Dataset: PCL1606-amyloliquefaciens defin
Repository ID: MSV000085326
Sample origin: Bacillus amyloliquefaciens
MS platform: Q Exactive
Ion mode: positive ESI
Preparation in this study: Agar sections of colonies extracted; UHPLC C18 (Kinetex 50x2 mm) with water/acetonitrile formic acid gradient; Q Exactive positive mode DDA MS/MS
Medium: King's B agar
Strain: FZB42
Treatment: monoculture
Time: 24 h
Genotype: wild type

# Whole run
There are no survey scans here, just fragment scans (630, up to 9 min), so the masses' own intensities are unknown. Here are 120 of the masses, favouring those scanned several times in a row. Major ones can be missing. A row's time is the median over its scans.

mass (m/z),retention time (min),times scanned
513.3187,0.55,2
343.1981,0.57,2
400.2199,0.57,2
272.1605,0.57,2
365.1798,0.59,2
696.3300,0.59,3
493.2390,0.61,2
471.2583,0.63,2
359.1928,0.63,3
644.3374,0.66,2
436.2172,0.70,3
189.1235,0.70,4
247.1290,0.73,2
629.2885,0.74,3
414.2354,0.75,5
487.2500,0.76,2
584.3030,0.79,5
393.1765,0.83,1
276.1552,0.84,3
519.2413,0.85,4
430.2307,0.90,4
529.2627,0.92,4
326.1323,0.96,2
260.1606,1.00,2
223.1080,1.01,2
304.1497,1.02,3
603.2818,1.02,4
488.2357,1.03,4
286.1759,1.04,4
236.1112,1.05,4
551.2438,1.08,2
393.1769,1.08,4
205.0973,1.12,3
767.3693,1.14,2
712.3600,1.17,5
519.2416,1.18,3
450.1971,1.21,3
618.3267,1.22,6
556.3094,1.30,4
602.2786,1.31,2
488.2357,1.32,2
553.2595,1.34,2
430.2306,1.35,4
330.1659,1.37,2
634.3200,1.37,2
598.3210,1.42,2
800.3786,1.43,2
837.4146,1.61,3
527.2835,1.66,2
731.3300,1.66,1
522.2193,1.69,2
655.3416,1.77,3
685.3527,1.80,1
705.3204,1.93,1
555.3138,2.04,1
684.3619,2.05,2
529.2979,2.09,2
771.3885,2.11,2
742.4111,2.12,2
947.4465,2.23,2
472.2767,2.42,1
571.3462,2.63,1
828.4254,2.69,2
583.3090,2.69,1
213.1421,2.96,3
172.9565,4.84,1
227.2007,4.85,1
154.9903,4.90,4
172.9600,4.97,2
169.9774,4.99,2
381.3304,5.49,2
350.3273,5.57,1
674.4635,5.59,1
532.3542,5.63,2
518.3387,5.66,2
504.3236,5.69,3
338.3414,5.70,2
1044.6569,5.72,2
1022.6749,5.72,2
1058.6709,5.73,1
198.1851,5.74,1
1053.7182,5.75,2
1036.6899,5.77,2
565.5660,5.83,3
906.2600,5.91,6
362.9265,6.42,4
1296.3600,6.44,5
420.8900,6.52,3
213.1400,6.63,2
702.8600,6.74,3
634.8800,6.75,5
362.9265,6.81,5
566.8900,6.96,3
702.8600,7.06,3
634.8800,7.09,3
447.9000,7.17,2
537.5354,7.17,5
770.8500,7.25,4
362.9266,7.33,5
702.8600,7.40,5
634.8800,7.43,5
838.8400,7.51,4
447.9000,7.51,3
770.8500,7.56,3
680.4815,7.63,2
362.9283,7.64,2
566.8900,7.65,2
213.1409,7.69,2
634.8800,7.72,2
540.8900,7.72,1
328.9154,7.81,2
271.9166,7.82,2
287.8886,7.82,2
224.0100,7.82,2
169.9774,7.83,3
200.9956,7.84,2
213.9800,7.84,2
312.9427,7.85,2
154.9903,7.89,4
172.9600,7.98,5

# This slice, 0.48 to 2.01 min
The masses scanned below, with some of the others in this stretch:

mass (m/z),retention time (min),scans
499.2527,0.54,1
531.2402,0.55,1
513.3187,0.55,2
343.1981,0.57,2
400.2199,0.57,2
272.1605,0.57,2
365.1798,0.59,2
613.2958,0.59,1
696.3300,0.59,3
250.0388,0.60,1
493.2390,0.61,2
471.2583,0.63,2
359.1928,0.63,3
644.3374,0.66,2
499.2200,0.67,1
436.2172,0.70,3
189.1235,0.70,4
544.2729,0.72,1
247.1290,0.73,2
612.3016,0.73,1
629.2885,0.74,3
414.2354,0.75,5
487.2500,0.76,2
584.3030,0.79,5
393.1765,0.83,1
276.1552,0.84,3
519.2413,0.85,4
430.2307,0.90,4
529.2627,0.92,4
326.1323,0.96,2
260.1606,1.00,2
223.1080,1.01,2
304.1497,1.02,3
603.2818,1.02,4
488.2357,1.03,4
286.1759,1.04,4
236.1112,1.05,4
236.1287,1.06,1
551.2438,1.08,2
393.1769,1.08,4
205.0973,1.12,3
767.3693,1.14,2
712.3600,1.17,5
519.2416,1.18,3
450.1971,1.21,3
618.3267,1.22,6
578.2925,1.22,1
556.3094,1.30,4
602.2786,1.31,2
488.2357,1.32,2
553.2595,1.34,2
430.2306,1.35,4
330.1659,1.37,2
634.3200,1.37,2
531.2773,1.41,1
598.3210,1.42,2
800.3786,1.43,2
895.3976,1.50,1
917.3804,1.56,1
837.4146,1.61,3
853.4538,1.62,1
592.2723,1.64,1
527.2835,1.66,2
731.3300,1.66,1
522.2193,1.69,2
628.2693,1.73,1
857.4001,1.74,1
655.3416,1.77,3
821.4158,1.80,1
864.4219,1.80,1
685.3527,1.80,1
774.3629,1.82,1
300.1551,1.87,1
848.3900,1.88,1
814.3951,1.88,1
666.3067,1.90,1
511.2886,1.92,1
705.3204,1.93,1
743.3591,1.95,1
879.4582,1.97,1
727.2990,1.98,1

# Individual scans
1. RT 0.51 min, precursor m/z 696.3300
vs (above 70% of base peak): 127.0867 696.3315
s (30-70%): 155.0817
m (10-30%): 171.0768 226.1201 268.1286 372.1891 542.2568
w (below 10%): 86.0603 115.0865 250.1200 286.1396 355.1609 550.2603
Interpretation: C29H46N9O11+; most likely C29H45N9O11 as [M+H]+. No structure assigned. Confidence 0.84.
Peaks: 696.3315 precursor; 542.2568 C22H36N7O9+; 286.1396 C12H20N3O5+; 268.1286 C12H18N3O4+; 171.0768 C7H11N2O3+; 155.0817 C7H11N2O2+; 127.0867 C6H11N2O+; 115.0865 C5H11N2O+; 86.0603 C4H8NO+
Structure candidates for C29H45N9O11 [M+H]+, most likely first: CC(NC(=O)CNC(=O)C(CCC(N)=O)NC(=O)C1CCCN1C(=O)CNC(=O)C1CC(O)CN1C(=O)C1CCCN1C(=O)CN)C(=O)O (in silico) (0.21); none of these (0.79)

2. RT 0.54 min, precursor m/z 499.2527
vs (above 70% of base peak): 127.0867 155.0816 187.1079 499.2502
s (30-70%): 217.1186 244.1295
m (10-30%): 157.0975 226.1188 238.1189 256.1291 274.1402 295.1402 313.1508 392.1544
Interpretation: C21H35N6O8+; most likely C21H34N6O8 as [M+H]+. No structure assigned. Confidence 0.88. Class: Polypeptides. A better scan would help confirm this.
Peaks: 499.2502 precursor; 313.1508 C13H21N4O5+; 274.1402 C11H20N3O5+; 256.1291 C11H18N3O4+; 244.1295 C10H18N3O4+; 238.1189 C11H16N3O3+; 226.1188 C10H16N3O3+; 187.1079 C8H15N2O3+; 157.0975 C7H13N2O2+; 155.0816 C7H11N2O2+; 127.0867 C6H11N2O+

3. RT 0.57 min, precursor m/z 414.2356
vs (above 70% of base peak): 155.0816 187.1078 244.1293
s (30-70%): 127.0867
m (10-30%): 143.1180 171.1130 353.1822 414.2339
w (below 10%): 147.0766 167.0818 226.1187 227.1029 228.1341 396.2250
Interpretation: [M+H]+ of C18H31N5O6; probably CC(N)C(=O)NC(C(=O)NCC(=O)N1CCCC1C(=O)NC(C)C(=O)O)C(C)C or a near isomer. Confidence 0.73. Class: Polypeptides.
Peaks: 414.2339 precursor; 396.2250 C18H30N5O5+ (loss of H2O); 353.1822 C16H25N4O5+ (loss of C2H7NO); 244.1293 C10H18N3O4+; 227.1029 C10H15N2O4+; 226.1187 C10H16N3O3+; 187.1078 C8H15N2O3+; 171.1130 C8H15N2O2+; 167.0818 C8H11N2O2+; 155.0816 C7H11N2O2+; 143.1180 C7H15N2O+; 127.0867 C6H11N2O+

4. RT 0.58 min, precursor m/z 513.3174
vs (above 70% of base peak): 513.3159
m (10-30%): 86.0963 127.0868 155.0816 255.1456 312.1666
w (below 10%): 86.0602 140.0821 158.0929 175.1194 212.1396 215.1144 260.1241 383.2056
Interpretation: C22H41N8O6+; most likely C22H40N8O6 as [M+H]+. No structure assigned. A better scan would help confirm this. Confidence 0.81.
Peaks: 513.3159 precursor; 312.1666 C13H22N5O4+; 255.1456 C11H19N4O3+; 215.1144 C8H15N4O3+; 212.1396 C10H18N3O2+; 175.1194 C6H15N4O2+; 158.0929 C6H12N3O2+; 155.0816 C7H11N2O2+; 140.0821 C6H10N3O+; 127.0868 C6H11N2O+; 86.0963 C5H12N+; 86.0602 C4H8NO+

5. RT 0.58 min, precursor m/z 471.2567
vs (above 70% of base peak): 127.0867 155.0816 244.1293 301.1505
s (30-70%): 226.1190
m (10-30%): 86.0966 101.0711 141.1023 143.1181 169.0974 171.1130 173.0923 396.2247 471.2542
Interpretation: C20H35N6O7+; most likely C20H34N6O7 as [M+H]+. No structure assigned. Confidence 0.85. Class: Polypeptides. A better scan would help confirm this.
Peaks: 471.2542 precursor; 396.2247 C18H30N5O5+ (loss of C2H5NO2); 301.1505 C12H21N4O5+; 244.1293 C10H18N3O4+; 226.1190 C10H16N3O3+; 173.0923 C7H13N2O3+; 171.1130 C8H15N2O2+; 169.0974 C8H13N2O2+; 155.0816 C7H11N2O2+; 143.1181 C7H15N2O+; 141.1023 C7H13N2O+; 127.0867 C6H11N2O+; 101.0711 C4H9N2O+; 86.0966 C5H12N+

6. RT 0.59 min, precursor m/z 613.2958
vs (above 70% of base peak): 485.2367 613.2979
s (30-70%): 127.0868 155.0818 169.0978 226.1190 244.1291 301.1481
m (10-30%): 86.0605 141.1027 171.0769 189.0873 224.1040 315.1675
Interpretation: Small ions: 155.0818 C7H11N2O2+, 141.1027 C7H13N2O+, 127.0868 C6H11N2O+, 86.0605 C4H8NO+. No formula scored well. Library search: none.

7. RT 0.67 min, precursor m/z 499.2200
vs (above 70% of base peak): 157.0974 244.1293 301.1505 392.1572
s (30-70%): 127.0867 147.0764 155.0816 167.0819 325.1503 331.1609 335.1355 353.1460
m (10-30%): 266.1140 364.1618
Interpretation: Small ions: 157.0974 C7H13N2O2+, 147.0764 C5H11N2O3+, 127.0867 C6H11N2O+. No formula scored well. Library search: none.

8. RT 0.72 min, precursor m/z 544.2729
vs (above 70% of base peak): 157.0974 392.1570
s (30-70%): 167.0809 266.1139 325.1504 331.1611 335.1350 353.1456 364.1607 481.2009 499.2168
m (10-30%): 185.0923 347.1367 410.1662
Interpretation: Neutral losses: C2H7N to 499.2168. Small ions: 157.0974 C7H13N2O2+. No formula scored well. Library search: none.

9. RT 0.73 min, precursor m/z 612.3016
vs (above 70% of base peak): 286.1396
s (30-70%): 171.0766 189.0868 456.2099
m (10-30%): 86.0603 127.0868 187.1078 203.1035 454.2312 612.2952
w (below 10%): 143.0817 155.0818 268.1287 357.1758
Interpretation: Ion formula probably C26H42N7O10+. A better scan would help confirm this. Confidence 0.64.
Peaks: 612.2952 precursor; 456.2099 C19H30N5O8+; 454.2312 C20H32N5O7+; 286.1396 C12H20N3O5+; 268.1287 C12H18N3O4+; 189.0868 C7H13N2O4+; 187.1078 C8H15N2O3+; 171.0766 C7H11N2O3+; 155.0818 C7H11N2O2+; 143.0817 C6H11N2O2+; 127.0868 C6H11N2O+; 86.0603 C4H8NO+

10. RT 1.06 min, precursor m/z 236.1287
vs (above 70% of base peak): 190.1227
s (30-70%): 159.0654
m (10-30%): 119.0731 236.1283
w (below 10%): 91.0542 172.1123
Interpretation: C13H18NO3+; most likely C13H17NO3 as [M+H]+. No structure assigned. Confidence 0.90.
Peaks: 236.1283 precursor; 190.1227 C12H16NO+ (loss of CH2O2); 172.1123 C12H14N+ (loss of CH2O2 + H2O); 119.0731 C8H9N+•
Structure candidates for C13H17NO3 [M+H]+, most likely first: CCc1ccccc1OC(=O)C1CC(O)CN1 (0.11); none of these (0.89)

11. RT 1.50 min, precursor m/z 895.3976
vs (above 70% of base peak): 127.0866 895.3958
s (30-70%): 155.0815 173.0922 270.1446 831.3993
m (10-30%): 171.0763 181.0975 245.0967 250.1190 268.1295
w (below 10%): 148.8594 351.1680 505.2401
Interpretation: Tentatively CSCCC(NC(=O)C1CCCN1C(=O)CNC(=O)C1CC(O)CN1C(=O)C1CCCN1C(=O)CNC(=O)C1CC(O)CN1C(=O)C1CCCN1C(=O)CN)C(=O)NCC(=O)O or a related isomer (C38H58N10O13S, [M+H]+). Confidence 0.51.
Peaks: 895.3958 precursor; 173.0922 C7H13N2O3+; 171.0763 C7H11N2O3+; 155.0815 C7H11N2O2+; 127.0866 C6H11N2O+

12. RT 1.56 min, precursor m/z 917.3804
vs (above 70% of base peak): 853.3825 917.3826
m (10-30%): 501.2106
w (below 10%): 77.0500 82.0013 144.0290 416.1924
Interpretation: Comes out with scan 11, and the two masses fit one molecule, C38H58N10O13S, as [M+H]+ there and [M+Na]+ here. Tentatively CSCCC(NC(=O)C1CCCN1C(=O)CNC(=O)C1CC(O)CN1C(=O)C1CCCN1C(=O)CNC(=O)C1CC(O)CN1C(=O)C1CCCN1C(=O)CN)C(=O)NCC(=O)O or a related isomer (C38H58N10O13S, [M+Na]+). This ion alone may not settle the call. Confidence 0.51.

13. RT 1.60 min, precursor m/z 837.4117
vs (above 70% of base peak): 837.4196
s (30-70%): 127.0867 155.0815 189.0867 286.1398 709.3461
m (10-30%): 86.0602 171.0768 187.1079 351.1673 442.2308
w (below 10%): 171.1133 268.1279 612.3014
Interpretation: Small ions: 127.0867 C6H11N2O+, 86.0602 C4H8NO+. No formula scored well. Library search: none.

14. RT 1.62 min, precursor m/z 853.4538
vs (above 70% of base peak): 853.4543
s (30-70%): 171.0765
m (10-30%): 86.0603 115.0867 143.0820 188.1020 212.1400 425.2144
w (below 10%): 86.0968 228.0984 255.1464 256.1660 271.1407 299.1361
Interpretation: Ion formula probably C36H61N12O12+. Confidence 0.63.
Peaks: 853.4543 precursor; 256.1660 C12H22N3O3+; 212.1400 C10H18N3O2+; 171.0765 C7H11N2O3+; 143.0820 C6H11N2O2+; 115.0867 C5H11N2O+; 86.0968 C5H12N+; 86.0603 C4H8NO+

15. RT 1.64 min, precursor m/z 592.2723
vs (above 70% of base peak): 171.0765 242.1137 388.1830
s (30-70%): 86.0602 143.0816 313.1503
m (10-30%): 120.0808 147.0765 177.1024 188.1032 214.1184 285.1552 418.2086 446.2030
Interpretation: C26H38N7O9+; most likely C26H37N7O9 as [M+H]+. No structure assigned. Confidence 0.82.
Peaks: 446.2030 C21H28N5O6+; 388.1830 C15H26N5O7+; 214.1184 C9H16N3O3+; 188.1032 C7H14N3O3+; 177.1024 C10H13N2O+; 171.0765 C7H11N2O3+; 147.0765 C5H11N2O3+; 143.0816 C6H11N2O2+; 120.0808 C8H10N+; 86.0602 C4H8NO+
Structure candidates for C26H37N7O9 [M+H]+, most likely first: CC(NC(=O)CNC(=O)C1CC(O)CN1C(=O)C(Cc1ccccc1)NC(=O)CN)C(=O)NC(C)C(=O)NCC(=O)O (in silico) (0.15); none of these (0.85)

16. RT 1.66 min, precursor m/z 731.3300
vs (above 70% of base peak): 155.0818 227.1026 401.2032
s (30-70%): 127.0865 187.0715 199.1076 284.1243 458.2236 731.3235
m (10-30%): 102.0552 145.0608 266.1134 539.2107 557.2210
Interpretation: Small ions: 155.0818 C7H11N2O2+, 145.0608 C5H9N2O3+, 102.0552 C4H8NO2+. Tentative formulas, best first: C40H51N4O5S2+ 0.31; C27H51N6O17+ 0.23. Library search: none.

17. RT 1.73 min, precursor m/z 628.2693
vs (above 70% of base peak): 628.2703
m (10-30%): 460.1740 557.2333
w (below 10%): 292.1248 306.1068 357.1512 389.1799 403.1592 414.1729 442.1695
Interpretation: Ion formula probably C27H39N7NaO9+. Confidence 0.61.
Peaks: 628.2703 precursor; 292.1248 C9H18N5O6+
Structure candidates for C27H39N7O9 [M+Na]+, most likely first: CC(NC(=O)C1CCCN1C(=O)CNC(=O)C1CCCN1C(=O)C1CCCN1C(=O)CNC(=O)C1CCC(=O)N1)C(=O)O (in silico) (0.16); none of these (0.84)

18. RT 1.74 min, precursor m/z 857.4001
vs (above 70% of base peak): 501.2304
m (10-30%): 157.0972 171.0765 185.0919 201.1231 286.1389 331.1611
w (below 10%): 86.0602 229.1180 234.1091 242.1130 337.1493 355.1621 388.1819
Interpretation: C35H57N10O15+; most likely C35H56N10O15 as [M+H]+. No structure assigned. Confidence 0.77.
Peaks: 286.1389 C12H20N3O5+; 242.1130 C10H16N3O4+; 229.1180 C10H17N2O4+; 201.1231 C9H17N2O3+; 185.0919 C8H13N2O3+; 171.0765 C7H11N2O3+; 157.0972 C7H13N2O2+; 86.0602 C4H8NO+

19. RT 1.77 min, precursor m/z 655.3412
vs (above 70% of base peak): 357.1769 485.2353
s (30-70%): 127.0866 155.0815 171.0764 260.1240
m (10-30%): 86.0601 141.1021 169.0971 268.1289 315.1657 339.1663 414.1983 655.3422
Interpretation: Ion formula probably C28H47N8O10+. Confidence 0.58.
Peaks: 655.3422 precursor; 485.2353 C20H33N6O8+; 414.1983 C17H28N5O7+; 268.1289 C12H18N3O4+; 260.1240 C10H18N3O5+; 171.0764 C7H11N2O3+; 169.0971 C8H13N2O2+; 155.0815 C7H11N2O2+; 141.1021 C7H13N2O+; 127.0866 C6H11N2O+; 86.0601 C4H8NO+

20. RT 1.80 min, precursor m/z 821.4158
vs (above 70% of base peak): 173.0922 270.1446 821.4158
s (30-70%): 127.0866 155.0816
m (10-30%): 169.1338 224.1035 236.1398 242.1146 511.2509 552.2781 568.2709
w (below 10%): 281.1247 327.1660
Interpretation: Ion formula probably C36H57N10O12+. Confidence 0.52.
Peaks: 821.4158 precursor; 270.1446 C12H20N3O4+; 236.1398 C12H18N3O2+; 224.1035 C10H14N3O3+; 173.0922 C7H13N2O3+; 169.1338 C9H17N2O+; 155.0816 C7H11N2O2+; 127.0866 C6H11N2O+

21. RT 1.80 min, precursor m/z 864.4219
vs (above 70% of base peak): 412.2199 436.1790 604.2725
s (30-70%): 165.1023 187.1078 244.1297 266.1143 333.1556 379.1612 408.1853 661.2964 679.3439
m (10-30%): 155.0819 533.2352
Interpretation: No formula scored well. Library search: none.

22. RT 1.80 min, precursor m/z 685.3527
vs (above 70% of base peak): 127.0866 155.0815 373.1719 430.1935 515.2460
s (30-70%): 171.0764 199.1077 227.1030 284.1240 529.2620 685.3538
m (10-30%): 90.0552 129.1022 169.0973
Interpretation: Ion formula probably C29H49N8O11+. Confidence 0.67.
Peaks: 685.3538 precursor; 515.2460 C21H35N6O9+; 430.1935 C17H28N5O8+; 199.1077 C9H15N2O3+; 171.0764 C7H11N2O3+; 169.0973 C8H13N2O2+; 155.0815 C7H11N2O2+; 129.1022 C6H13N2O+; 127.0866 C6H11N2O+; 90.0552 C3H8NO2+

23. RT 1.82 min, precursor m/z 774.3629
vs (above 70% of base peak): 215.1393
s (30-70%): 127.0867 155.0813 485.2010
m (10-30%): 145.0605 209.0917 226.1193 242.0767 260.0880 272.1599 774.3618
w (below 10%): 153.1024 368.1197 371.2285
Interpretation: Small ions: 153.1024 C8H13N2O+, 145.0605 C5H9N2O3+. No formula scored well. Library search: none.

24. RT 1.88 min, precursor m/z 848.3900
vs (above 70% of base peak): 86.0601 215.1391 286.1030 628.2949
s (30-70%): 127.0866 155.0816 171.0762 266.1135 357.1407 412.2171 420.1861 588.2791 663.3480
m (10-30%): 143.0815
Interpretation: Small ions: 171.0762 C7H11N2O3+, 143.0815 C6H11N2O2+, 86.0601 C4H8NO+. No formula scored well. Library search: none.

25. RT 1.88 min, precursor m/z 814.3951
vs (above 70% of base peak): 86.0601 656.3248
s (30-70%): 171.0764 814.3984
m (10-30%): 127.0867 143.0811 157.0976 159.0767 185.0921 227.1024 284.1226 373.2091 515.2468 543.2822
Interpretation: Small ions: 171.0764 C7H11N2O3+, 159.0767 C6H11N2O3+, 143.0811 C6H11N2O2+, 127.0867 C6H11N2O+, 86.0601 C4H8NO+. No formula scored well. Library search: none.

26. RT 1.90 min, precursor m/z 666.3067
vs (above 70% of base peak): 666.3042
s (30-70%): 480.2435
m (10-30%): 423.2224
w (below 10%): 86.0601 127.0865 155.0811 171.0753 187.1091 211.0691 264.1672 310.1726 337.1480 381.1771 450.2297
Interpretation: C27H45N7NaO11+; most likely C27H45N7O11 as [M+Na]+. No structure assigned. This ion alone may not settle the call. Confidence 0.87.
Peaks: 666.3042 precursor; 155.0811 C7H11N2O2+; 127.0865 C6H11N2O+

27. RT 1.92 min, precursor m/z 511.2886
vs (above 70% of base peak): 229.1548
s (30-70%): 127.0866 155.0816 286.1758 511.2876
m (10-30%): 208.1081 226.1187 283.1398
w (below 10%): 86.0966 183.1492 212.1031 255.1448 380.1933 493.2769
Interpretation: C23H39N6O7+; most likely C23H38N6O7 as [M+H]+. No structure assigned. Confidence 0.77.
Peaks: 511.2876 precursor; 493.2769 C23H37N6O6+ (loss of H2O); 380.1933 C17H26N5O5+; 286.1758 C13H24N3O4+; 283.1398 C12H19N4O4+; 229.1548 C11H21N2O3+; 226.1187 C10H16N3O3+; 212.1031 C9H14N3O3+; 208.1081 C10H14N3O2+; 183.1492 C10H19N2O+; 155.0816 C7H11N2O2+; 127.0866 C6H11N2O+; 86.0966 C5H12N+

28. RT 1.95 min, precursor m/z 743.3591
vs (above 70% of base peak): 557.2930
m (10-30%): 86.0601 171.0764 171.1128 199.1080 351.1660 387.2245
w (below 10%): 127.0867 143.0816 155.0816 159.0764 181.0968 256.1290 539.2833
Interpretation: C31H51N8O13+; most likely C31H50N8O13 as [M+H]+. No structure assigned. Confidence 0.74.
Peaks: 256.1290 C11H18N3O4+; 199.1080 C9H15N2O3+; 181.0968 C9H13N2O2+; 171.1128 C8H15N2O2+; 171.0764 C7H11N2O3+; 159.0764 C6H11N2O3+; 155.0816 C7H11N2O2+; 143.0816 C6H11N2O2+; 127.0867 C6H11N2O+; 86.0601 C4H8NO+

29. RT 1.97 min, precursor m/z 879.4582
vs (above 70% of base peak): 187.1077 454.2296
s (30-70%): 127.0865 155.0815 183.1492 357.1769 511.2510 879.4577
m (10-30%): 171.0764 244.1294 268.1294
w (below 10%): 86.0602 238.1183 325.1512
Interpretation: Ion formula probably C39H63N10O13+. Confidence 0.68.
Peaks: 879.4577 precursor; 238.1183 C11H16N3O3+; 187.1077 C8H15N2O3+; 183.1492 C10H19N2O+; 171.0764 C7H11N2O3+; 155.0815 C7H11N2O2+; 127.0865 C6H11N2O+; 86.0602 C4H8NO+

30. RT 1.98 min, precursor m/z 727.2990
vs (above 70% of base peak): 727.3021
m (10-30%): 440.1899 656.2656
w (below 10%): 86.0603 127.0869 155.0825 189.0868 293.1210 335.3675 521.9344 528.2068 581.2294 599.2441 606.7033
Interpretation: Ion formula probably C31H44N8NaO11+. Confidence 0.74.
Peaks: 727.3021 precursor; 127.0869 C6H11N2O+; 86.0603 C4H8NO+

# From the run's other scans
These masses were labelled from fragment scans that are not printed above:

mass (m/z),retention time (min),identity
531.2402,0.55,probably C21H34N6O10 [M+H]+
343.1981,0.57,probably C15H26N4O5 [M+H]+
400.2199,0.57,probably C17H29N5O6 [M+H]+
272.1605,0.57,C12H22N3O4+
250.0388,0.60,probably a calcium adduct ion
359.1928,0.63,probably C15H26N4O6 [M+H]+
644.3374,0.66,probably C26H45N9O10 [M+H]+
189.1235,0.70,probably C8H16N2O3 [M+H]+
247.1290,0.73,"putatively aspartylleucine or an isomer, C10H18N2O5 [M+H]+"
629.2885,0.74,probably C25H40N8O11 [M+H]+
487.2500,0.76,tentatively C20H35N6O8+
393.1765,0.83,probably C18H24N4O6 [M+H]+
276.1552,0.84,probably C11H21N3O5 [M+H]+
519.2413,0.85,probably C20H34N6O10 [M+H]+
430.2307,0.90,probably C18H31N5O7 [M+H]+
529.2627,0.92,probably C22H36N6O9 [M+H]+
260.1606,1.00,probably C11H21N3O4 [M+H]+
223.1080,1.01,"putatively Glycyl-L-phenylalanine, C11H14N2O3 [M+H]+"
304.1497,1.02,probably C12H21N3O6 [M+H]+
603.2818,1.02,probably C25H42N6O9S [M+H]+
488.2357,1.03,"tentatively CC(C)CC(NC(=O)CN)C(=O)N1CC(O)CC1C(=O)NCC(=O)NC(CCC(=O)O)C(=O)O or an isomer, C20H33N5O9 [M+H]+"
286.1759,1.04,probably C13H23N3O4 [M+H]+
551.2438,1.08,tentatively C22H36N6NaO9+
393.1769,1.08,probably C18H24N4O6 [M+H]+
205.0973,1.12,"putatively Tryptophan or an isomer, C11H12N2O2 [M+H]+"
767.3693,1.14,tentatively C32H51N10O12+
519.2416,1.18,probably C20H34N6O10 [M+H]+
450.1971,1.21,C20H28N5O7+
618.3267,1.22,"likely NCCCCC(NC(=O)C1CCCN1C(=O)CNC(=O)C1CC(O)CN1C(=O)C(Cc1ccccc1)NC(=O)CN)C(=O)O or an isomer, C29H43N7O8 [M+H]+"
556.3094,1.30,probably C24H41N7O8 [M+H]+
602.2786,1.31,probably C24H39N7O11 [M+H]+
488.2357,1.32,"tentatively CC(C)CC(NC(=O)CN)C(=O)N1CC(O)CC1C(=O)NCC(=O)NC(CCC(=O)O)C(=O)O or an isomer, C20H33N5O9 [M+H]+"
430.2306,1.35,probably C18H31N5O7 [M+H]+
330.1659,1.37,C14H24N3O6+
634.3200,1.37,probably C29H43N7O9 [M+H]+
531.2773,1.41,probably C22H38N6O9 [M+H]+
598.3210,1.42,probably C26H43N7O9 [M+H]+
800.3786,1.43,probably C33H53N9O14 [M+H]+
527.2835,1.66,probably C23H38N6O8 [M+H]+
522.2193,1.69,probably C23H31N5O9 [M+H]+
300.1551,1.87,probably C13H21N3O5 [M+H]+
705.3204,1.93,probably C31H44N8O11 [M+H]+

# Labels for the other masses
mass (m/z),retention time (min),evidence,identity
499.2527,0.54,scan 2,probably C21H34N6O8 [M+H]+
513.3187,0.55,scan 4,probably C22H40N8O6 [M+H]+
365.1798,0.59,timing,probably [M+Na]+ of the molecule that gives 343.1981 (C15H26N4O5)
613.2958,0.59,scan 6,no label
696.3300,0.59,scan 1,probably C29H45N9O11 [M+H]+
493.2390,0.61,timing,probably [M+Na]+ of the molecule that gives 471.2583 (C20H34N6O7)
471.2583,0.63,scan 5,probably C20H34N6O7 [M+H]+
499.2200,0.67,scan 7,no label
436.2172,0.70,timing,probably [M+Na]+ of the molecule that gives 414.2354 (C18H31N5O6)
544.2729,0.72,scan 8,no label
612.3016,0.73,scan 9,tentatively C26H42N7O10+
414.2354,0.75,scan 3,"likely CC(N)C(=O)NC(C(=O)NCC(=O)N1CCCC1C(=O)NC(C)C(=O)O)C(C)C or an isomer, C18H31N5O6 [M+H]+"
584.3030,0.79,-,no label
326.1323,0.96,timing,probably [M+Na]+ of the molecule that gives 304.1497 (C12H21N3O6)
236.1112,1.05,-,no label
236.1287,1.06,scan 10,probably C13H17NO3 [M+H]+
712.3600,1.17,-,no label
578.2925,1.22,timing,probably [M+Na]+ of the molecule that gives 556.3094 (C24H41N7O8)
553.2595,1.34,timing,probably [M+Na]+ of the molecule that gives 531.2773 (C22H38N6O9)
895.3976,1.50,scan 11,"tentatively CSCCC(NC(=O)C1CCCN1C(=O)CNC(=O)C1CC(O)CN1C(=O)C1CCCN1C(=O)CNC(=O)C1CC(O)CN1C(=O)C1CCCN1C(=O)CN)C(=O)NCC(=O)O or an isomer, C38H58N10O13S [M+H]+"
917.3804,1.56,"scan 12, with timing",probably [M+Na]+ of the molecule that gives 895.3976 (C38H58N10O13S)
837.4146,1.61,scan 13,no label
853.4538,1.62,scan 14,tentatively C36H61N12O12+
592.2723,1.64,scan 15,probably C26H37N7O9 [M+H]+
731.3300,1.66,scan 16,no label
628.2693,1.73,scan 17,tentatively C27H39N7NaO9+
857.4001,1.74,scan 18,probably C35H56N10O15 [M+H]+
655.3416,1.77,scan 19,tentatively C28H47N8O10+
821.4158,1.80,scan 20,tentatively C36H57N10O12+
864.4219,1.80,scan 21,no label
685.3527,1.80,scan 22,tentatively C29H49N8O11+
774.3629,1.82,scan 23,no label
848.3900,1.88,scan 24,no label
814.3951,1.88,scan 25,no label
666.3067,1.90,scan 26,probably C27H45N7O11 [M+Na]+
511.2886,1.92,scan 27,probably C23H38N6O7 [M+H]+
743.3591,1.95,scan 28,probably C31H50N8O13 [M+H]+
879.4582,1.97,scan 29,tentatively C39H63N10O13+
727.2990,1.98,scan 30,tentatively C31H44N8NaO11+

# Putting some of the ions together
- At 0.57 min, 2 masses probably come from one molecule, C15H26N4O5: 343.1981 [M+H]+ and 365.1798 [M+Na]+.
- At 0.63 min, 2 masses probably come from one molecule, C20H34N6O7: 471.2583 [M+H]+ and 493.2390 [M+Na]+.
- At 0.75 min, 2 masses probably come from one molecule, likely CC(N)C(=O)NC(C(=O)NCC(=O)N1CCCC1C(=O)NC(C)C(=O)O)C(C)C or an isomer (C18H31N5O6): 414.2354 [M+H]+ and 436.2172 [M+Na]+.
- At 1.02 min, 2 masses probably come from one molecule, C12H21N3O6: 304.1497 [M+H]+ and 326.1323 [M+Na]+.
- At 1.30 min, 2 masses probably come from one molecule, C24H41N7O8: 556.3094 [M+H]+ and 578.2925 [M+Na]+.
- At 1.41 min, 2 masses probably come from one molecule, C22H38N6O9: 531.2773 [M+H]+ and 553.2595 [M+Na]+.
- At 1.50 min, 2 masses probably come from one molecule, tentatively CSCCC(NC(=O)C1CCCN1C(=O)CNC(=O)C1CC(O)CN1C(=O)C1CCCN1C(=O)CNC(=O)C1CC(O)CN1C(=O)C1CCCN1C(=O)CN)C(=O)NCC(=O)O or an isomer (C38H58N10O13S): 895.3976 [M+H]+ and 917.3804 [M+Na]+.